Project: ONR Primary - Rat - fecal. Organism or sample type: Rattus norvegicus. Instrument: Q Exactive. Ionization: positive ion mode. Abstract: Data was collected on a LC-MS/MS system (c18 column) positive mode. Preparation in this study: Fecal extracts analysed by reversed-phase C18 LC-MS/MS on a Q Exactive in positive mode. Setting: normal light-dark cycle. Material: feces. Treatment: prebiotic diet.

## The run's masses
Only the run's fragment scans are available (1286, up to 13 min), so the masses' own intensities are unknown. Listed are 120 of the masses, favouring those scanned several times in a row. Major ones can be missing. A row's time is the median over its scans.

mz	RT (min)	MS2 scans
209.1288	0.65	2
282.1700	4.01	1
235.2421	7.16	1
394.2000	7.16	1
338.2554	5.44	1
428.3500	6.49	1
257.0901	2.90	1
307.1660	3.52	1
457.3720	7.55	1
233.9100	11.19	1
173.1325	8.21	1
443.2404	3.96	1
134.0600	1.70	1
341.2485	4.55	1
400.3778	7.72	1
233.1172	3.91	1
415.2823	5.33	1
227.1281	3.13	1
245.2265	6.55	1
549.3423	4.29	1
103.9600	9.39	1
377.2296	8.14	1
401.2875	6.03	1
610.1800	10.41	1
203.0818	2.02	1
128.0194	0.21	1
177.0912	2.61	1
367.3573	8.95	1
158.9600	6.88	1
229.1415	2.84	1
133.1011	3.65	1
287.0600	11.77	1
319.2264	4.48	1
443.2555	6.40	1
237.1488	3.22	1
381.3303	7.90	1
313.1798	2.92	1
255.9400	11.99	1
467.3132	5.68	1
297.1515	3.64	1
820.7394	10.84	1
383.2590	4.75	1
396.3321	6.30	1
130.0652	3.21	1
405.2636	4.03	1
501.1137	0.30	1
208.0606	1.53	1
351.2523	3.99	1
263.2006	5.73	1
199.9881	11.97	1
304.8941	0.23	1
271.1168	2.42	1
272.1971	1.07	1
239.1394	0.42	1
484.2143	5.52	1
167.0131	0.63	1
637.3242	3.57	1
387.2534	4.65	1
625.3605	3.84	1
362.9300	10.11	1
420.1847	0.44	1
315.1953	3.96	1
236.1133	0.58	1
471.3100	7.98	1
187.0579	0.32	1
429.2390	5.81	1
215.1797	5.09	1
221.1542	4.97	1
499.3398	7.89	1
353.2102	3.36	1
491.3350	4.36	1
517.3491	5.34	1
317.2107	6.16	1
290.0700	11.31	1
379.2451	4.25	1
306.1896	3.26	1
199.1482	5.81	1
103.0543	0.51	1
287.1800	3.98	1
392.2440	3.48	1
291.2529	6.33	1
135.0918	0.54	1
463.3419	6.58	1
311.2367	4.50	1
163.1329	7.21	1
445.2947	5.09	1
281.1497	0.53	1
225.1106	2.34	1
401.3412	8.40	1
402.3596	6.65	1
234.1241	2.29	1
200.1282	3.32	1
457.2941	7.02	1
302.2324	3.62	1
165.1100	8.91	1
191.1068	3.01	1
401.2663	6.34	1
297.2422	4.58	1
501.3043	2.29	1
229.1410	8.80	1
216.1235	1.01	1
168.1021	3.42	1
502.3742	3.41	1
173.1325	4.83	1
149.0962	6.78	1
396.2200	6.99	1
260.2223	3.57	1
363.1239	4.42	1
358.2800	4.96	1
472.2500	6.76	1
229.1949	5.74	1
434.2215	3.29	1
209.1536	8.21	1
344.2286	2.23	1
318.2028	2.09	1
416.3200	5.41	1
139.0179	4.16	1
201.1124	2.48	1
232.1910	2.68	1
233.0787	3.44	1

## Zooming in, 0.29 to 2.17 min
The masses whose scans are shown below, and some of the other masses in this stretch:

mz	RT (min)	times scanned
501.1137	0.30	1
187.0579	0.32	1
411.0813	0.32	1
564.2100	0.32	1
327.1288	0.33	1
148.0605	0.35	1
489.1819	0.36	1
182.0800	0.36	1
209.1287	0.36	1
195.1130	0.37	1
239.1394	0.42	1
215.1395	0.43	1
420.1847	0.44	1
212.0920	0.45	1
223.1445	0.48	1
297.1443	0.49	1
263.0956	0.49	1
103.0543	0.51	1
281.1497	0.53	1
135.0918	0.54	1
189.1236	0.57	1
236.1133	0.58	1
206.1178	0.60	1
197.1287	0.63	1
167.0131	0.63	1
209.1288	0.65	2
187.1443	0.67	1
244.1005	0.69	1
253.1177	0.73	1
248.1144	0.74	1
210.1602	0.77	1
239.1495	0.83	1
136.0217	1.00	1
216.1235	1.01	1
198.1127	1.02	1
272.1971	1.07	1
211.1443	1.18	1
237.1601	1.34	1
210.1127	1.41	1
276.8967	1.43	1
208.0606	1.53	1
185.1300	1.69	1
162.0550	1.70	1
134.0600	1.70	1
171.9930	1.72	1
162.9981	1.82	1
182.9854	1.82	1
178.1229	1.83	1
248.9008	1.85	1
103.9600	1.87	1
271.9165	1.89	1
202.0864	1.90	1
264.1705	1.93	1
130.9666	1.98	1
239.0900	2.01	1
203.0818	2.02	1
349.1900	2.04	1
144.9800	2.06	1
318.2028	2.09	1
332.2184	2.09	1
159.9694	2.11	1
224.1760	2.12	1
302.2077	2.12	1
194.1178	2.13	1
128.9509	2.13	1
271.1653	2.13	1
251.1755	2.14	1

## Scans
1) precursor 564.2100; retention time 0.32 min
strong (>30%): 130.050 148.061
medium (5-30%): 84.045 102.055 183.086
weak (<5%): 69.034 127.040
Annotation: By mass alone: 130.050 C5H8NO3+, 102.055 C4H8NO2+, 84.045 C4H6NO+. Commonly read as 84.045 (glutamate or glutamine fragment), though other structures fit. Tentative formulas, best first: C27H34NO12+, score 0.26. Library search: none.

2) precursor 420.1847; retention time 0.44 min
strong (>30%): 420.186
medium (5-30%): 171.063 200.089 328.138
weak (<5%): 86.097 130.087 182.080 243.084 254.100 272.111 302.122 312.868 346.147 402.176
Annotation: Losses from the precursor: H2O to 402.176. Tentative formulas, best first: C16H31NNaO10+, score 0.84. Top candidate: [M+Na]+ of C16H31NO10. Assuming C16H31NNaO10+: fragment formulas: 402.176 C16H29NNaO9+, 328.138 C13H23NNaO7+, 272.111 C10H19NNaO6+, 243.084 C9H16NaO6+, 200.089 C7H15NNaO4+, 171.063 C6H12NaO4+. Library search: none.

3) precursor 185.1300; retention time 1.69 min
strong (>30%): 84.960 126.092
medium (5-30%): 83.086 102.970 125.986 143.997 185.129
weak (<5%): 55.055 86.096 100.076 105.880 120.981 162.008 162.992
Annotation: Fragment formulas: 126.092 C7H12NO+, 83.086 C6H11+. Likely formula C9H16N2O2 ([M+H]+, ion C9H17N2O2+). Some main peaks are unassigned, so the spectrum may be mixed.

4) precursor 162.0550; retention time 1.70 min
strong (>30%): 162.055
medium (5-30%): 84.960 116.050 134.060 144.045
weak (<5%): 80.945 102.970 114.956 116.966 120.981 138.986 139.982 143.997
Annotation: Losses from the precursor: H2O to 144.045, CO to 134.060, CH2O2 to 116.050. Peaks explained: 144.045 C9H6NO+, 134.060 C8H8NO+, 116.050 C8H6N+. Ion formula probably C9H8NO2+. Confidence 0.60.
Chance of each structure for C9H7NO2 [M+H]+:
  quinoline-2,6-diol, Oc1ccc2nc(O)ccc2c1 0.06
  Quinoline-4,8-diol, Oc1ccnc2c(O)cccc12 0.04
  2,8-Quinolinediol, O=c1ccc2cccc(O)c2[nH]1 0.04
  2,4-Quinolinediol, Oc1cc(O)c2ccccc2n1 0.04
  none of these 0.82

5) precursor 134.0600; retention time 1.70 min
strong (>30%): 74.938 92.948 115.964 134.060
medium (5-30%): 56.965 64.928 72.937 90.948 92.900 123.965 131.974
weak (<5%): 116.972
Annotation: Composition C8H8NO+; not identified further. This scan alone may not settle the call. Some main peaks are unassigned, so the spectrum may be mixed.

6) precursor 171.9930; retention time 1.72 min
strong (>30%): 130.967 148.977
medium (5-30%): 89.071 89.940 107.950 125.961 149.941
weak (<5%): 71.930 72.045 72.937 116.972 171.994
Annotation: Reads as inorganic or metal-containing ion. Confidence 0.80.

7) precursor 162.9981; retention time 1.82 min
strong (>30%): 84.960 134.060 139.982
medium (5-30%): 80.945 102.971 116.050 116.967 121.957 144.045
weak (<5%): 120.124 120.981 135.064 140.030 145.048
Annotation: Reads as inorganic or metal-containing ion. Confidence 0.80.

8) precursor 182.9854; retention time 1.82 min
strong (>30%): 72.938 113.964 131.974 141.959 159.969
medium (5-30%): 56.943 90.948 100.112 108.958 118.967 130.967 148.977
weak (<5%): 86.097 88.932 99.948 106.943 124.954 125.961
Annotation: Reads as inorganic or metal-containing ion. Confidence 0.80.

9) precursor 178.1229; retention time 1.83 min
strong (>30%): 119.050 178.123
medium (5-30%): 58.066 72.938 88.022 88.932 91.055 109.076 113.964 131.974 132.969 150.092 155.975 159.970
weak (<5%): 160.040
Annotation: Losses from the precursor: C2H4 to 150.092, C3H9N to 119.050. Fragment formulas: 119.050 C8H7O+, 91.055 C7H7+, 58.066 C3H8N+. Composition C11H16NO+; not identified further.

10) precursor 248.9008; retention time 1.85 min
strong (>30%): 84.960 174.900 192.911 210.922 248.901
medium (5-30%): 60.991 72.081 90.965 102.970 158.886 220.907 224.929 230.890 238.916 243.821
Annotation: Reads as inorganic or metal-containing ion. Confidence 0.80.

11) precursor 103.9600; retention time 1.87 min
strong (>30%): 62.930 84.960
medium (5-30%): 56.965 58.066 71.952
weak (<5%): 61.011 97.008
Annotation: Reads as inorganic or metal-containing ion. Confidence 0.80.

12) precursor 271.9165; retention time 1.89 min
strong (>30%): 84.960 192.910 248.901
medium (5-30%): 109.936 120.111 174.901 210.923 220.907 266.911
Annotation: Reads as inorganic or metal-containing ion. Confidence 0.80.

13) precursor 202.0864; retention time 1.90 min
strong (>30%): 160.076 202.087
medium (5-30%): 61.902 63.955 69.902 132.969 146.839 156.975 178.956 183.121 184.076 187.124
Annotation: Losses from the precursor: H2O to 184.076, C2H2O to 160.076. Tentative formulas, best first: C12H12NO2+, score 0.85. Top candidate: [M+H]+ of C12H11NO2. Assuming C12H12NO2+: fragment formulas: 184.076 C12H10NO+, 160.076 C10H10NO+. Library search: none.

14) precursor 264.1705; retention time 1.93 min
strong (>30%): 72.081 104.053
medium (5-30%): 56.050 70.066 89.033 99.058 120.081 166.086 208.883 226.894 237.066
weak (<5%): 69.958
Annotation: Fragments: 166.086 C9H12NO2+, 120.081 C8H10N+, 72.081 C4H10N+, 70.066 C4H8N+, 56.050 C3H6N+. Ion formula probably C14H22N3O2+. Confidence 0.70.

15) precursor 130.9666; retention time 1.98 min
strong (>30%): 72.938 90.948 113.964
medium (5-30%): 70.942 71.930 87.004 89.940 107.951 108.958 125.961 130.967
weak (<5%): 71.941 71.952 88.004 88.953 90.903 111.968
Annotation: Reads as inorganic or metal-containing ion. Confidence 0.80.

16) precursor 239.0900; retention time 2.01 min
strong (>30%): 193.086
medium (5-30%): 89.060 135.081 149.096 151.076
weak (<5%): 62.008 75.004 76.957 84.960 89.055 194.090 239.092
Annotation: Peaks explained: 193.086 C11H13O3+, 151.076 C9H11O2+, 135.081 C9H11O+. Likely formula C12H14O5 ([M+H]+, ion C12H15O5+). Confidence 0.84.

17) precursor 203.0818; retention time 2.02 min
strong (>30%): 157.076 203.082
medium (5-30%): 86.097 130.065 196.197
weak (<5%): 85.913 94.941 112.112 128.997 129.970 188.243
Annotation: Losses from the precursor: CH2O2 to 157.076. Likely formula C11H10N2O2 ([M+H]+, ion C11H11N2O2+). This scan alone may not settle the call. Confidence 0.82.

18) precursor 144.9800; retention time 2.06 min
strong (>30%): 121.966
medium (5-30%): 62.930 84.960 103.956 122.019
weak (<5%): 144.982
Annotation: Reads as inorganic or metal-containing ion. Confidence 0.80.

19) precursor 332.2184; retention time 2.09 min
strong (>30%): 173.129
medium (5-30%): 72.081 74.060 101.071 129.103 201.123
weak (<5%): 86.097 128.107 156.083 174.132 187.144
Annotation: Likely formula C15H29N3O5 ([M+H]+, ion C15H30N3O5+). Confidence 1.00.
Chance of each structure for C15H29N3O5 [M+H]+:
  Thr-Val-Leu, CC(C)CC(NC(=O)C(NC(=O)C(N)C(C)O)C(C)C)C(=O)O 0.21
  Thr-Val-Ile, CCC(C)C(NC(=O)C(NC(=O)C(N)C(C)O)C(C)C)C(=O)O 0.09
  none of these 0.70

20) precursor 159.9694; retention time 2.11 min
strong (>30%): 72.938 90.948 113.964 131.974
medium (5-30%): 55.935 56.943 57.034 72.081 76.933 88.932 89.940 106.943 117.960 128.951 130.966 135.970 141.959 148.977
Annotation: Reads as inorganic or metal-containing ion. Confidence 0.80.

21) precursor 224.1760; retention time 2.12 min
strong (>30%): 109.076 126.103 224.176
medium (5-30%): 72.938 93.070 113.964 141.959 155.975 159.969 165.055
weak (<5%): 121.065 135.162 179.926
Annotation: Ion formula probably C12H22N3O+. The call may need more than this one scan. Confidence 0.83.

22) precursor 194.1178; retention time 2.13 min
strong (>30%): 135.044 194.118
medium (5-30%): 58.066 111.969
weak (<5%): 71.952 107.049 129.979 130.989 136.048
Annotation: Losses from the precursor: C3H9N to 135.044. Likely formula C11H16NO2 ([M]+, ion C11H16NO2+). This scan alone may not settle the call. Confidence 0.76.
Chance of each structure for C11H16NO2 [M]+:
  (4-carboxyphenyl)methyl-trimethylazanium, C[N+](C)(C)Cc1ccc(C(=O)O)cc1 0.43
  (3-carboxyphenyl)methyl-trimethylazanium, C[N+](C)(C)Cc1cccc(C(=O)O)c1 0.03
  none of these 0.54

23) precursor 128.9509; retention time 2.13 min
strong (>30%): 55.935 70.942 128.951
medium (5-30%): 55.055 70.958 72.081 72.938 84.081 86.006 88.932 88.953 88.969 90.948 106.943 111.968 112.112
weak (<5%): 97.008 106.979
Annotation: Reads as inorganic or metal-containing ion. Confidence 0.80.

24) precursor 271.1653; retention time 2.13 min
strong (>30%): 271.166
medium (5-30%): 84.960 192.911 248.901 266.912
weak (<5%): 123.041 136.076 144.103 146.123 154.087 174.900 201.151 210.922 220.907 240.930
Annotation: Ion formula probably C13H23N2O4+. Another ion of the same compound would help confirm this.

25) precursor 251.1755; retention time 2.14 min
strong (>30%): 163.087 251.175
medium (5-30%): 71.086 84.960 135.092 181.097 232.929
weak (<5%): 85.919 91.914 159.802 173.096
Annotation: Assigned product ions: 181.097 C9H13N2O2+, 163.087 C9H11N2O+, 135.092 C8H11N2+. Likely formula C14H22N2O2 ([M+H]+, ion C14H23N2O2+). Confidence 0.90.

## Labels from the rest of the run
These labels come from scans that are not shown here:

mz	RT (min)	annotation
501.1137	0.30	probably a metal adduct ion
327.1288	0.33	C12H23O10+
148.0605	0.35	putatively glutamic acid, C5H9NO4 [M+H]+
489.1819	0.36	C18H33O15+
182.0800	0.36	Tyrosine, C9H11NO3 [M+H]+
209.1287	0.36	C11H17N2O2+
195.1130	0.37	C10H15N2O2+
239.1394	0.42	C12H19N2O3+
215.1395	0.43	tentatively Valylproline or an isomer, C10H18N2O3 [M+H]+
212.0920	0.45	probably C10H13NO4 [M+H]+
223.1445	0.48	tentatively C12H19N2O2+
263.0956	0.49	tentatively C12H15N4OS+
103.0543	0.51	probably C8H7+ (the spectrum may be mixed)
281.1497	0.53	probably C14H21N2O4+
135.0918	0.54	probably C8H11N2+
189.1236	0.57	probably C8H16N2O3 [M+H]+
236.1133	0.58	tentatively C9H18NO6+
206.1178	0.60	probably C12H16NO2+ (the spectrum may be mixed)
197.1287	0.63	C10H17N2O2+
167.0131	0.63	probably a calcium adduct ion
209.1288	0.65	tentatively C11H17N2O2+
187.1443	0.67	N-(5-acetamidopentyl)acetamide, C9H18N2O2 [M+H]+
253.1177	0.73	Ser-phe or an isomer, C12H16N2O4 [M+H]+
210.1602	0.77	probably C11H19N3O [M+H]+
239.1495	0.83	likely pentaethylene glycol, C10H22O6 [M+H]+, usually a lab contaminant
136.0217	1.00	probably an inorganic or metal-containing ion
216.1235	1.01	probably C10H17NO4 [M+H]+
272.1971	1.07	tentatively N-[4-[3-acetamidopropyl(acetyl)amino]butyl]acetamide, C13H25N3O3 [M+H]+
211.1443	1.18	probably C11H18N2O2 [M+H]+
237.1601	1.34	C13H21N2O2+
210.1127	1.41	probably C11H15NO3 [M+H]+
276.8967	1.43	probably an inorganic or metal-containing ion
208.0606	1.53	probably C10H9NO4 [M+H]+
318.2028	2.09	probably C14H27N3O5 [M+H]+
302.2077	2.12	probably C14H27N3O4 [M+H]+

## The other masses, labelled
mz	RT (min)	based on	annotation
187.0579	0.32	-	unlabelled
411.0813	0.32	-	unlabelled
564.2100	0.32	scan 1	unlabelled
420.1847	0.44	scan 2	unlabelled
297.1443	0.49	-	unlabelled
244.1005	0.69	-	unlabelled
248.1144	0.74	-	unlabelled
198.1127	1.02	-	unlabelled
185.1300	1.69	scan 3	probably C9H16N2O2 [M+H]+ (the spectrum may be mixed)
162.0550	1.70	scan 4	tentatively C9H8NO2+
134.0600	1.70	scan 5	probably C8H8NO+ (the spectrum may be mixed)
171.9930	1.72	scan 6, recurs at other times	probably an inorganic or metal-containing ion (perhaps background, or a peak's tail)
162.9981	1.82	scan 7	probably an inorganic or metal-containing ion
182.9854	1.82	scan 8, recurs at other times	probably an inorganic or metal-containing ion (perhaps background, or a peak's tail)
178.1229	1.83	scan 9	probably C11H16NO+
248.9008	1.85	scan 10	probably an inorganic or metal-containing ion
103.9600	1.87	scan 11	probably an inorganic or metal-containing ion
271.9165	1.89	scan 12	probably an inorganic or metal-containing ion
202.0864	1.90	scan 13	unlabelled
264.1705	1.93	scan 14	tentatively C14H22N3O2+
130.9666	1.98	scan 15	probably an inorganic or metal-containing ion
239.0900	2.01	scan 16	probably C12H14O5 [M+H]+
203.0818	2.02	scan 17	probably C11H10N2O2 [M+H]+
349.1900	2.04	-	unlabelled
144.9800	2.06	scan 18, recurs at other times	probably an inorganic or metal-containing ion (perhaps background, or a peak's tail)
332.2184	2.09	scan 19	probably C15H29N3O5 [M+H]+
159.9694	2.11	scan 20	probably an inorganic or metal-containing ion
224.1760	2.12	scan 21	tentatively C12H22N3O+
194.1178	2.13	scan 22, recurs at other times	probably C11H16NO2 [M]+ (perhaps background, or a peak's tail)
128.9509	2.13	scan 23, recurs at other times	probably an inorganic or metal-containing ion (perhaps background, or a peak's tail)
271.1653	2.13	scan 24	tentatively C13H23N2O4+
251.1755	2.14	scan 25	probably C14H22N2O2 [M+H]+